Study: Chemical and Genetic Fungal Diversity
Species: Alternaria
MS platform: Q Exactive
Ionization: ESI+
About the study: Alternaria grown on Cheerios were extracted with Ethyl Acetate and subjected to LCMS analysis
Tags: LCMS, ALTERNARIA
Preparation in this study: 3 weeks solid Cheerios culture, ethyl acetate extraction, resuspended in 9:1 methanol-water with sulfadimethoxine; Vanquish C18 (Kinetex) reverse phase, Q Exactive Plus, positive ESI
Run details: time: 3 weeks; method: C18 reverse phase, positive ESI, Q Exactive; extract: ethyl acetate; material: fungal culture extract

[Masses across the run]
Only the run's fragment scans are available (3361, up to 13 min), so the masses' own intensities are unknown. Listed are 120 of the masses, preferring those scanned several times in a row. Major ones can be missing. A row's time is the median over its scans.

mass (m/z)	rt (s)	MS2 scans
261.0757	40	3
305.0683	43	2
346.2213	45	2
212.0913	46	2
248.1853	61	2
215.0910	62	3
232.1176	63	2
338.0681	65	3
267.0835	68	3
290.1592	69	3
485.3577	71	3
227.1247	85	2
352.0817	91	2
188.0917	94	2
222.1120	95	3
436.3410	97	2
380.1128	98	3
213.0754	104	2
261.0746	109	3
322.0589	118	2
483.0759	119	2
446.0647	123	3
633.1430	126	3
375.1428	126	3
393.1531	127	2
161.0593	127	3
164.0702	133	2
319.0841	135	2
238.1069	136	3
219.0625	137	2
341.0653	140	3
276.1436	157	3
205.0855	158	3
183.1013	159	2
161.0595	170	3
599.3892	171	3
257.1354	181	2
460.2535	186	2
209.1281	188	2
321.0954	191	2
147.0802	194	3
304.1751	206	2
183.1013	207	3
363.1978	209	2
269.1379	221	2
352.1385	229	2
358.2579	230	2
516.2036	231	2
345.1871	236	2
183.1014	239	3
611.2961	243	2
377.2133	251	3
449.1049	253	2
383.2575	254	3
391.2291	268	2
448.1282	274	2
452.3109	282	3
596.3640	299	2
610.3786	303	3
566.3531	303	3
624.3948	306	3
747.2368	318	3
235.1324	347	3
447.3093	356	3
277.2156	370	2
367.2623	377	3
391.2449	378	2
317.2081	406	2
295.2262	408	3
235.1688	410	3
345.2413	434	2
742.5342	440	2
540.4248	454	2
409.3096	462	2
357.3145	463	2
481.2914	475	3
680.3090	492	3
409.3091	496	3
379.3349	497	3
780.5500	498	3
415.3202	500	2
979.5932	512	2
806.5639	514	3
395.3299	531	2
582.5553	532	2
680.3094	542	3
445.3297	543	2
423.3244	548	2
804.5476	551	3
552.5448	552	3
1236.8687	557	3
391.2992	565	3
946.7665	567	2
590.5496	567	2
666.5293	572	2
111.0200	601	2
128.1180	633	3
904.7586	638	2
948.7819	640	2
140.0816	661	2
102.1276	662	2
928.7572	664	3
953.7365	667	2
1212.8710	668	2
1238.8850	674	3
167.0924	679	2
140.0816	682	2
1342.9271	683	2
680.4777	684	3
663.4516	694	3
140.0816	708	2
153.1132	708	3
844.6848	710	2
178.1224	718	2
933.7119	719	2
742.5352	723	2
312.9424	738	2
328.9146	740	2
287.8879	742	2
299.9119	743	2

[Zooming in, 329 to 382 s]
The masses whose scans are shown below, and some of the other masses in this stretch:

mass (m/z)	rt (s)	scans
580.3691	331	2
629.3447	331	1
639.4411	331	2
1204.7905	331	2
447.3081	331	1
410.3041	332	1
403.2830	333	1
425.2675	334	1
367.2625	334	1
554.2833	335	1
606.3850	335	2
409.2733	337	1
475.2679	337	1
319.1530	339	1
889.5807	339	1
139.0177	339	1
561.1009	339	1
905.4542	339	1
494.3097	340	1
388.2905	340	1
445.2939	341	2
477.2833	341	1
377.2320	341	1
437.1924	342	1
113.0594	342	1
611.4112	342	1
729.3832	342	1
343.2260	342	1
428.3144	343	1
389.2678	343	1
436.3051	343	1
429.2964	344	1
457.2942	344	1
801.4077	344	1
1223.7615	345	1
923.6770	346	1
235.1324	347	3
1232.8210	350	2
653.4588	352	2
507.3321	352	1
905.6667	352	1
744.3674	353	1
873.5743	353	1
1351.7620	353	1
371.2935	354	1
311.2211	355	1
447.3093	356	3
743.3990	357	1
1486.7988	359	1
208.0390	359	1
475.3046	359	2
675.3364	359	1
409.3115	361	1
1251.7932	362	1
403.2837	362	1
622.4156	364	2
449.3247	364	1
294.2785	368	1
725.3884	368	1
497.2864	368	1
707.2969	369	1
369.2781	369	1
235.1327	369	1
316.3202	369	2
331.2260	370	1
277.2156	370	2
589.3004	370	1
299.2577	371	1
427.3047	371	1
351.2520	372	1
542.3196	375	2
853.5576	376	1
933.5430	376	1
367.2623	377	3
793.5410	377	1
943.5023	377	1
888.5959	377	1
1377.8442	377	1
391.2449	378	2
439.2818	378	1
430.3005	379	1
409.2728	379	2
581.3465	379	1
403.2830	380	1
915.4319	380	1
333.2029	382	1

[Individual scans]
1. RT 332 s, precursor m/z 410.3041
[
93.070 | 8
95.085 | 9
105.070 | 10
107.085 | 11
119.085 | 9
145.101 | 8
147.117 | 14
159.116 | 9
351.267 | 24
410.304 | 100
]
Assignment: The ion is C27H40NO2+.
Peak formulas, by exact mass:
93.070: C7H9+
95.085: C7H11+
105.070: C8H9+
107.085: C8H11+
119.085: C9H11+
145.101: C11H13+
147.117: C11H15+
159.116: C12H15+
351.267: C25H35O+ loss of C2H5NO
410.304: precursor

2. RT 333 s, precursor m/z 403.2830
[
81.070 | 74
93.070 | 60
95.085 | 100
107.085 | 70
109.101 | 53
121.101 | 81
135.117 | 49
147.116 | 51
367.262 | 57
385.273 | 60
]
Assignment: [M+H]+ of C25H38O4; best candidate, uncertain: terpestacin, CC1=CCC2(C)C(=O)C(O)=C(C(C)CO)C2CC=C(C)C(O)CCC(C)=CCC1.
Structure candidates for C25H38O4 [M+H]+, most likely first:
terpestacin, CC1=CCC2(C)C(=O)C(O)=C(C(C)CO)C2CC=C(C)C(O)CCC(C)=CCC1 (0.51)
none of these (0.49)
Peak formulas, by exact mass:
81.070: C6H9+
93.070: C7H9+
95.085: C7H11+
107.085: C8H11+
109.101: C8H13+
121.101: C9H13+
135.117: C10H15+
147.116: C11H15+
367.262: C25H35O2+ loss of 2 H2O
385.273: C25H37O3+ loss of H2O

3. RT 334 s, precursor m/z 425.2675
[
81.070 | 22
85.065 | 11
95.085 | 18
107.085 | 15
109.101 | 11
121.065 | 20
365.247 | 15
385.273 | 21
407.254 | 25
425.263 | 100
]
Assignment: Ion C25H38NaO4+, likely [M+Na]+ of C25H38O4; structure open.
Structure candidates for C25H38O4 [M+Na]+, most likely first:
Oxprenoate, CCCC1CC2=CC(=O)CCC2(C)C2CCC3(C)C(CCC3(O)CCC(=O)O)C12 (0.21)
CC(C)=CC1CC(C)C2(CCC3(C)CC4C5C(=CCC32)COC5(O)CC4(C)O)O1 (0.12)
Drophiobolin A, CC1=CC(=O)C2C(C=O)=CCC3C(C)(CCC3(O)C(C)CCCC(C)(C)O)CC12 (0.09)
CC(C)=CC1CC(C)C2(CCC3(C)CC4C5C(=CCC32)C(O)OC5CC4(C)O)O1 (0.08)
CC(C)=CC1CC(C)C2(CCC3(C)CC4C(C(=O)CC4(C)O)C(CO)=CCC32)O1 (in silico) (0.03)
none of these (0.47)
Peak formulas, by exact mass:
81.070: C6H9+
85.065: C5H9O+
95.085: C7H11+
107.085: C8H11+
109.101: C8H13+
121.065: C8H9O+
365.247: C25H33O2+
385.273: C25H37O3+ loss of HNaO
407.254: C25H36NaO3+ loss of H2O
425.263: precursor

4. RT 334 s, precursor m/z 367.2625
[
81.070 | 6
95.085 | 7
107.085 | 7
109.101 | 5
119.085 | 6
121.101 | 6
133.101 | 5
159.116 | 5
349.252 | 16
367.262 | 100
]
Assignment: Appears at about the same time as scan 2, and together they fit one molecule, C25H38O4, as [M+H]+ there and [M+H-2H2O]+ here. So this ion is probably C25H35O2+.
Peak formulas, by exact mass:
81.070: C6H9+
95.085: C7H11+
107.085: C8H11+
109.101: C8H13+
119.085: C9H11+
121.101: C9H13+
133.101: C10H13+
159.116: C12H15+
349.252: C25H33O+ loss of H2O
367.262: precursor

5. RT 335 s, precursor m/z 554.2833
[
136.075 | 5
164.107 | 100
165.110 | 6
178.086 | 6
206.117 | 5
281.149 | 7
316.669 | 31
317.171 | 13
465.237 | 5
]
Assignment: Tentative composition C30H40N3O7+. A better scan would help confirm this.
Peak formulas, by exact mass:
136.075: C8H10NO+
164.107: C10H14NO+
178.086: C10H12NO2+
206.117: C12H16NO2+
281.149: C14H21N2O4+
317.171: C14H25N2O6+
465.237: C27H33N2O5+ loss of C3H7NO2

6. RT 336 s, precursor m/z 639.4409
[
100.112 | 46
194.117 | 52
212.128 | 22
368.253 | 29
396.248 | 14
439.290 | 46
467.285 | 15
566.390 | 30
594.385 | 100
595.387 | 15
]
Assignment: Neutral losses: C2H7N to 594.385. By mass alone: 100.112 C6H14N+. No confident formula. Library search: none.

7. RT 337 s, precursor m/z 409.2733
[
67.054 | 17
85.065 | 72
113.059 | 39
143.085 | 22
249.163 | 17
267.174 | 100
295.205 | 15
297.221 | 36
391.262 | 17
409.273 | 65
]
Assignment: Tentative composition C27H37O3+.
Peak formulas, by exact mass:
67.054: C5H7+
85.065: C5H9O+
113.059: C6H9O2+
143.085: C11H11+
249.163: C19H21+
267.174: C19H23O+
295.205: C21H27O+
297.221: C21H29O+
391.262: C27H35O2+ loss of H2O
409.273: precursor

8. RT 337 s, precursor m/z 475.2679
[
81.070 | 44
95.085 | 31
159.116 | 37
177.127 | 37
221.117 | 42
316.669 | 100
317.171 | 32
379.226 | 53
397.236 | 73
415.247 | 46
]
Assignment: The ion is C27H39O7+.
Peak formulas, by exact mass:
81.070: C6H9+
95.085: C7H11+
159.116: C12H15+
177.127: C12H17O+
221.117: C13H17O3+
379.226: C25H31O3+
397.236: C25H33O4+ loss of C2H6O3
415.247: C25H35O5+ loss of C2H4O2

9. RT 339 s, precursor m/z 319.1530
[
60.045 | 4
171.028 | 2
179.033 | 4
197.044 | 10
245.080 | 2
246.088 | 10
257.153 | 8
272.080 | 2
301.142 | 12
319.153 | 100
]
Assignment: Ion C18H23O5+, likely [M+H]+ of C18H22O5; structure open.
Peak formulas, by exact mass:
171.028: C7H7O5+
179.033: C9H7O4+
197.044: C9H9O5+
245.080: C14H13O4+ loss of C4H10O
246.088: C14H14O4+•
257.153: C17H21O2+ loss of CH2O3
301.142: C18H21O4+ loss of H2O
319.153: precursor

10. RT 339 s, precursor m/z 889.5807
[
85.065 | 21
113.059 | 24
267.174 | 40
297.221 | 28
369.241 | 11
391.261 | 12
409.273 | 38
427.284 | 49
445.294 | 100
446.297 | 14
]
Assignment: Tentative composition C54H81O10+. Another ion of the same compound would help confirm this.
Peak formulas, by exact mass:
85.065: C5H9O+
113.059: C6H9O2+
267.174: C19H23O+
297.221: C21H29O+
369.241: C24H33O3+
409.273: C27H37O3+
427.284: C27H39O4+
445.294: C27H41O5+

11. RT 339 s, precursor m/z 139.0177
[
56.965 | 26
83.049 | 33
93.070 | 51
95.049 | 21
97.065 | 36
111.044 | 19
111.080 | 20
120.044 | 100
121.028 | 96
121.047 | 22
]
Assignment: Probably not a sample metabolite as such: calcium adduct ion, CaC4H7N2O+. A better scan would help confirm this.

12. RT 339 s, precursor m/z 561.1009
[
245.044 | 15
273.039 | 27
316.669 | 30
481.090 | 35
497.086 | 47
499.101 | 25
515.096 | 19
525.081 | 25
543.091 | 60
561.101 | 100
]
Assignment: The ion is C29H21O12+.
Peak formulas, by exact mass:
245.044: C13H9O5+
273.039: C14H9O6+
481.090: C28H17O8+ loss of CH4O4
497.086: C28H17O9+ loss of CH2O2 + H2O
499.101: C28H19O9+ loss of CH2O3
515.096: C28H19O10+ loss of CH2O2
525.081: C29H17O10+ loss of 2 H2O
543.091: C29H19O11+ loss of H2O
561.101: precursor

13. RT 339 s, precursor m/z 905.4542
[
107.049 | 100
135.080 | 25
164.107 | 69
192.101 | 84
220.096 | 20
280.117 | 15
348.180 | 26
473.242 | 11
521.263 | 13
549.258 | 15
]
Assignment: By mass alone: 164.107 C10H14NO+, 135.080 C9H11O+, 107.049 C7H7O+. No confident formula. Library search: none.

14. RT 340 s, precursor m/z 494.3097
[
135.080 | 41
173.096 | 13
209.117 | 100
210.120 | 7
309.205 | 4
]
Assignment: [M+NH4]+ of C27H40O7, probably CCCCOCCOCC(O)COc1ccc(C(C)(C)c2ccc(OCC(O)CO)cc2)cc1.
Structure candidates for C27H40O7 [M+NH4]+, most likely first:
CCCCOCCOCC(O)COc1ccc(C(C)(C)c2ccc(OCC(O)CO)cc2)cc1 (0.78)
none of these (0.22)
Peak formulas, by exact mass:
135.080: C9H11O+
173.096: C12H13O+
209.117: C12H17O3+ (*C(C)(C)c1ccc(OCC(O)CO)cc1)
309.205: C18H29O4+

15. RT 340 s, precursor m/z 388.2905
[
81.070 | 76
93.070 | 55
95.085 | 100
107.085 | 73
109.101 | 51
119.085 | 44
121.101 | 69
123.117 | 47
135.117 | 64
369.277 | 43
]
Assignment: Tentative composition C25H39O3+. The selected precursor is its M+1 isotope peak.

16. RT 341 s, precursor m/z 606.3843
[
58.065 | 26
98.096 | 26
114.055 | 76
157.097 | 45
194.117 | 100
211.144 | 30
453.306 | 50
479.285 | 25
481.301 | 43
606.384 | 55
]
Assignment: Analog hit: Destruxin B | CCC(C)C1NC(=O)C2CCCN2C(=O)C(CC(C)C)OC(=O)CCNC(=O)C(C)N(C)C(=O)C(C(C)C)N(C)C1=O | [M+H]+ | delta +12.0000 | +C. Formula C31H51N5O7, [M+H]+. The link is tentative.
Peak formulas, by exact mass:
58.065: C3H8N+
98.096: C6H12N+
114.055: C5H8NO2+
157.097: C7H13N2O2+
194.117: C11H16NO2+
211.144: C11H19N2O2+
453.306: C23H41N4O5+
481.301: C24H41N4O6+
606.384: precursor

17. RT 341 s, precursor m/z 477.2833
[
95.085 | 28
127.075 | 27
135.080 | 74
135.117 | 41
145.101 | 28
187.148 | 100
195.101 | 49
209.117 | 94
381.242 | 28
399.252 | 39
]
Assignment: Ion C27H41O7+, likely [M+H]+ of C27H40O7; structure open.
Peak formulas, by exact mass:
95.085: C7H11+
127.075: C7H11O2+
135.080: C9H11O+
135.117: C10H15+
145.101: C11H13+
187.148: C14H19+
195.101: C11H15O3+
209.117: C12H17O3+
381.242: C25H33O3+
399.252: C25H35O4+ loss of C2H6O3

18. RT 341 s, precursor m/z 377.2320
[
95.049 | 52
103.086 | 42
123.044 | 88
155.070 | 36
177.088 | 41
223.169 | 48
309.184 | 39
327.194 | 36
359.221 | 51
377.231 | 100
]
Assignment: Ion C22H33O5+, likely [M+H]+ of C22H32O5; structure open.
Peak formulas, by exact mass:
95.049: C6H7O+
123.044: C7H7O2+
155.070: C8H11O3+
223.169: C14H23O2+
309.184: C21H25O2+
327.194: C21H27O3+
359.221: C22H31O4+ loss of H2O
377.231: precursor

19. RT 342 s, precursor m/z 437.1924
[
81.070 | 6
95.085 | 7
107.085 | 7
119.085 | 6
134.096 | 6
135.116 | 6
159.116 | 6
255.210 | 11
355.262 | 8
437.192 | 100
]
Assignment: By mass alone: 159.116 C12H15+, 135.116 C10H15+, 134.096 C9H12N+, 119.085 C9H11+, 107.085 C8H11+, 95.085 C7H11+, 81.070 C6H9+. No confident formula. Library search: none.

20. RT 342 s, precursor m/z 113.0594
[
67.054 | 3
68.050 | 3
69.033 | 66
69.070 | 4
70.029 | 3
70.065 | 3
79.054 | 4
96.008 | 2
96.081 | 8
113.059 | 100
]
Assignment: [M+H-H2O]+ of C6H10O3; best candidate, uncertain: (Hydroxyethyl)methacrylate, C=C(C)C(=O)OCCO.
Structure candidates for C6H10O3 [M+H-H2O]+, most likely first:
(Hydroxyethyl)methacrylate, C=C(C)C(=O)OCCO (0.67)
none of these (0.33)
Peak formulas, by exact mass:
69.033: C4H5O+ loss of C2H4O
69.070: C5H9+ loss of CO2
113.059: precursor

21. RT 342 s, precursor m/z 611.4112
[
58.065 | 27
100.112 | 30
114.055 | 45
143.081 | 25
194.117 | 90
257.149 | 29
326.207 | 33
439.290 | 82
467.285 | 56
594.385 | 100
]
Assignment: Ion C30H55N6O7+, likely [M+NH4]+ of C30H51N5O7; structure open. Likely class: Peptidomimetics.
Peak formulas, by exact mass:
58.065: C3H8N+
100.112: C6H14N+
114.055: C5H8NO2+
143.081: C6H11N2O2+
194.117: C11H16NO2+
257.149: C12H21N2O4+
326.207: C16H28N3O4+
439.290: C22H39N4O5+
467.285: C23H39N4O6+
594.385: C30H52N5O7+ loss of NH3

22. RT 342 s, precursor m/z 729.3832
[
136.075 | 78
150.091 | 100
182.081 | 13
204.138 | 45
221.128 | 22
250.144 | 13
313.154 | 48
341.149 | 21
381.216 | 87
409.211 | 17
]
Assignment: By mass alone: 150.091 C9H12NO+, 136.075 C8H10NO+. Commonly read as 136.075 (tyrosine immonium), though other structures fit. No confident formula. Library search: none.

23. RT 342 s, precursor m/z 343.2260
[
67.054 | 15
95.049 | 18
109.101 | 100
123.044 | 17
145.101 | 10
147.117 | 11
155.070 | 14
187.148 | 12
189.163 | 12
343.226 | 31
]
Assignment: The ion is C22H31O3+.
Peak formulas, by exact mass:
67.054: C5H7+
95.049: C6H7O+
109.101: C8H13+
123.044: C7H7O2+
145.101: C11H13+
147.117: C11H15+
155.070: C8H11O3+
187.148: C14H19+
189.163: C14H21+
343.226: precursor

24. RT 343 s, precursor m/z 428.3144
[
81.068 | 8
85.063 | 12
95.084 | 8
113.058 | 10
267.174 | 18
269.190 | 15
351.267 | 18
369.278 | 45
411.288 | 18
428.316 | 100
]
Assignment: The ion is C27H42NO3+. A better scan would help confirm this.
Peak formulas, by exact mass:
267.174: C19H23O+
269.190: C19H25O+
351.267: C25H35O+ loss of C2H7NO2
369.278: C25H37O2+ loss of C2H5NO
411.288: C27H39O3+ loss of NH3
428.316: precursor

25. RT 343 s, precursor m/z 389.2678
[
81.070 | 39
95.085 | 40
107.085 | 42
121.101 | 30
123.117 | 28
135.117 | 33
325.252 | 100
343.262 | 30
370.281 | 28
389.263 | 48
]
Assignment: The ion is C24H37O4+.
Peak formulas, by exact mass:
81.070: C6H9+
95.085: C7H11+
107.085: C8H11+
121.101: C9H13+
123.117: C9H15+
135.117: C10H15+
325.252: C23H33O+ loss of CH2O2 + H2O
343.262: C23H35O2+ loss of CH2O2
389.263: precursor

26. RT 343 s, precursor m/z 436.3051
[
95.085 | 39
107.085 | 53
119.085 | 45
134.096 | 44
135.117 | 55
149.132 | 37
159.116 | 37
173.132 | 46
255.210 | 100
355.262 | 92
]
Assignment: The ion is C25H42NO5+.
Peak formulas, by exact mass:
95.085: C7H11+
107.085: C8H11+
119.085: C9H11+
135.117: C10H15+
149.132: C11H17+
159.116: C12H15+
173.132: C13H17+
255.210: C19H27+
355.262: C24H35O2+

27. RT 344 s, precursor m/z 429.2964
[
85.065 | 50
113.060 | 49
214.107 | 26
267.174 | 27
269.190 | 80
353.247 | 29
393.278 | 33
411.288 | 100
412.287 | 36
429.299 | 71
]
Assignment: By mass alone: 113.060 C6H9O2+, 85.065 C5H9O+. No confident formula. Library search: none.

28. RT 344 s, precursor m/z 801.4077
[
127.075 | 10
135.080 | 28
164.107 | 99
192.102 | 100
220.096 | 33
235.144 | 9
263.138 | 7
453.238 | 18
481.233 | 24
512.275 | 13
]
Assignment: By mass alone: 164.107 C10H14NO+, 135.080 C9H11O+, 127.075 C7H11O2+. No confident formula. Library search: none.

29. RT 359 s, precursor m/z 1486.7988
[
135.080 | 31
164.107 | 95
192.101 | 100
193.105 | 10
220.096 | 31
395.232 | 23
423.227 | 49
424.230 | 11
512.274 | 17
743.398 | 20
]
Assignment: By mass alone: 164.107 C10H14NO+, 135.080 C9H11O+. No confident formula. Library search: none.

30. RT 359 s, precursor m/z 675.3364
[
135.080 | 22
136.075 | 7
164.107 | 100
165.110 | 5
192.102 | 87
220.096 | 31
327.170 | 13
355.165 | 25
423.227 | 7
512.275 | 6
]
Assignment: Tentative composition C37H47N4O8+.
Peak formulas, by exact mass:
135.080: C9H11O+
136.075: C8H10NO+
164.107: C10H14NO+
192.102: C11H14NO2+
220.096: C12H14NO3+
327.170: C19H23N2O3+
355.165: C20H23N2O4+
423.227: C25H31N2O4+
512.275: C28H38N3O6+

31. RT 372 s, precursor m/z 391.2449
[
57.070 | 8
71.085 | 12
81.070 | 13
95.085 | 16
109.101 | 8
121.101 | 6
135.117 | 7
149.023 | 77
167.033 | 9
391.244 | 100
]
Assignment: Ion C21H36NaO5+, likely [M+Na]+ of C21H36O5; structure open.
Peak formulas, by exact mass:
57.070: C4H9+
71.085: C5H11+
81.070: C6H9+
95.085: C7H11+
109.101: C8H13+
121.101: C9H13+
135.117: C10H15+
149.023: C8H5O3+
167.033: C8H7O4+
391.244: precursor

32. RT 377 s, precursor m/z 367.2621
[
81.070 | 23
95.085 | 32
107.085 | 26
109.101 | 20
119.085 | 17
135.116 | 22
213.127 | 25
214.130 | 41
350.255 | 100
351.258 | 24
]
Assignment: Tentative composition C25H35O2+. Much of the strong signal is not assigned to this ion.

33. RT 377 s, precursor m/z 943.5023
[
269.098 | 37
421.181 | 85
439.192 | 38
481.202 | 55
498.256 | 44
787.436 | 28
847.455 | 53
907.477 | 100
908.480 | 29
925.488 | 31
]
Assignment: No confident formula. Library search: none.

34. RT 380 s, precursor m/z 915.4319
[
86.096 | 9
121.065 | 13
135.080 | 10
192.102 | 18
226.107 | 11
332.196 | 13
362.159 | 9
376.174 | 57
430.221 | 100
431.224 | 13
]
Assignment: By mass alone: 135.080 C9H11O+, 121.065 C8H9O+, 86.096 C5H12N+. No confident formula. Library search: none.

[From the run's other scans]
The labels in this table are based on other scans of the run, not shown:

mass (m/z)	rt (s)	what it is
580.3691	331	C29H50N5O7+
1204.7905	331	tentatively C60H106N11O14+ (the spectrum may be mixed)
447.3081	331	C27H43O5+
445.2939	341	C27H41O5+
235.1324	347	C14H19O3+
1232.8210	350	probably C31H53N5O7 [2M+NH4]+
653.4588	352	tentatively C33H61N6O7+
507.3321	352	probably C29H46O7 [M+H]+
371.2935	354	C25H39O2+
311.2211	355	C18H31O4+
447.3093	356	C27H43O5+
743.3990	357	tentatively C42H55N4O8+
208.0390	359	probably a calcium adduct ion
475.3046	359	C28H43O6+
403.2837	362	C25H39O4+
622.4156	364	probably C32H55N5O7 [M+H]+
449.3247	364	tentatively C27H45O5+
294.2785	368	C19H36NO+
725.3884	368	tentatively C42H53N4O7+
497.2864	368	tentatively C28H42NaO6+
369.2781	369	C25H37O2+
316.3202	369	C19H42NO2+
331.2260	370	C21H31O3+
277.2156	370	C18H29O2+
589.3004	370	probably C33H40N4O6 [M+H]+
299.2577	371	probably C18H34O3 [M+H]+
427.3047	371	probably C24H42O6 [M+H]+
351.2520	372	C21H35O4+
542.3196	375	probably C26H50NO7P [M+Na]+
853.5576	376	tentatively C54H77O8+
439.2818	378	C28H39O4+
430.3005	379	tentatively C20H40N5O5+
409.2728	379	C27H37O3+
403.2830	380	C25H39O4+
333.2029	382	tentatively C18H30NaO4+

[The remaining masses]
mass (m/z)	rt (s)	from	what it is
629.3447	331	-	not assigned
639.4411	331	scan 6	not assigned
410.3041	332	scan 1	C27H40NO2+
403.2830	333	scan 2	tentatively terpestacin, C25H38O4 [M+H]+
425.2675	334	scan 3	probably C25H38O4 [M+Na]+
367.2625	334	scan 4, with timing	probably [M+H-2H2O]+ of the molecule that gives 403.2830 (tentatively terpestacin)
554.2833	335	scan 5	tentatively C30H40N3O7+
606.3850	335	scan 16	probably C31H51N5O7 [M+H]+
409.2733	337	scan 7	tentatively C27H37O3+
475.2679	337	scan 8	C27H39O7+
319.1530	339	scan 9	probably C18H22O5 [M+H]+
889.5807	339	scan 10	tentatively C54H81O10+
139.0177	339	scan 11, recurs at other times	probably a calcium adduct ion (perhaps background, or a peak's tail)
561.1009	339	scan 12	C29H21O12+
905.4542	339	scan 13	not assigned
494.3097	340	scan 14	likely CCCCOCCOCC(O)COc1ccc(C(C)(C)c2ccc(OCC(O)CO)cc2)cc1, C27H40O7 [M+NH4]+, usually a lab contaminant
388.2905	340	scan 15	perhaps an isotope peak of C25H39O3+
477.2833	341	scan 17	probably C27H40O7 [M+H]+
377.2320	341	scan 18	probably C22H32O5 [M+H]+
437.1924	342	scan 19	not assigned
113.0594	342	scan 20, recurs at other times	tentatively (Hydroxyethyl)methacrylate, C6H10O3 [M+H-H2O]+, usually a lab contaminant (perhaps background, or a peak's tail)
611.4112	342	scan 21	probably C30H51N5O7 [M+NH4]+
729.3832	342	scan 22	not assigned
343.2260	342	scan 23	C22H31O3+
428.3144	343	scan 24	probably C27H42NO3+
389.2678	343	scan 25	C24H37O4+
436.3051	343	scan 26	C25H42NO5+
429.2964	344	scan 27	not assigned
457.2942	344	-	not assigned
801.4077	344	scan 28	not assigned
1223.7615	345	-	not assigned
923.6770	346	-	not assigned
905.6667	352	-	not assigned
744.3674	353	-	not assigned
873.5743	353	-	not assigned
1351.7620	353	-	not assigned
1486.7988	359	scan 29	not assigned
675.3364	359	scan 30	tentatively C37H47N4O8+
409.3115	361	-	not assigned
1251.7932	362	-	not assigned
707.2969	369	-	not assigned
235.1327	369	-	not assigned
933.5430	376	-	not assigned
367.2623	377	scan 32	tentatively C25H35O2+ (the spectrum may be mixed)
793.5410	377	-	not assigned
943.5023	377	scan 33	not assigned
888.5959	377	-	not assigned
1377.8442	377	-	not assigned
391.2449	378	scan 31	probably C21H36O5 [M+Na]+
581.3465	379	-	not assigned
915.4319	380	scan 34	not assigned

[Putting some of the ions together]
- At 333 s, 2 masses probably come from one molecule, tentatively terpestacin (C25H38O4): 403.2830 [M+H]+ and 367.2625 [M+H-2H2O]+.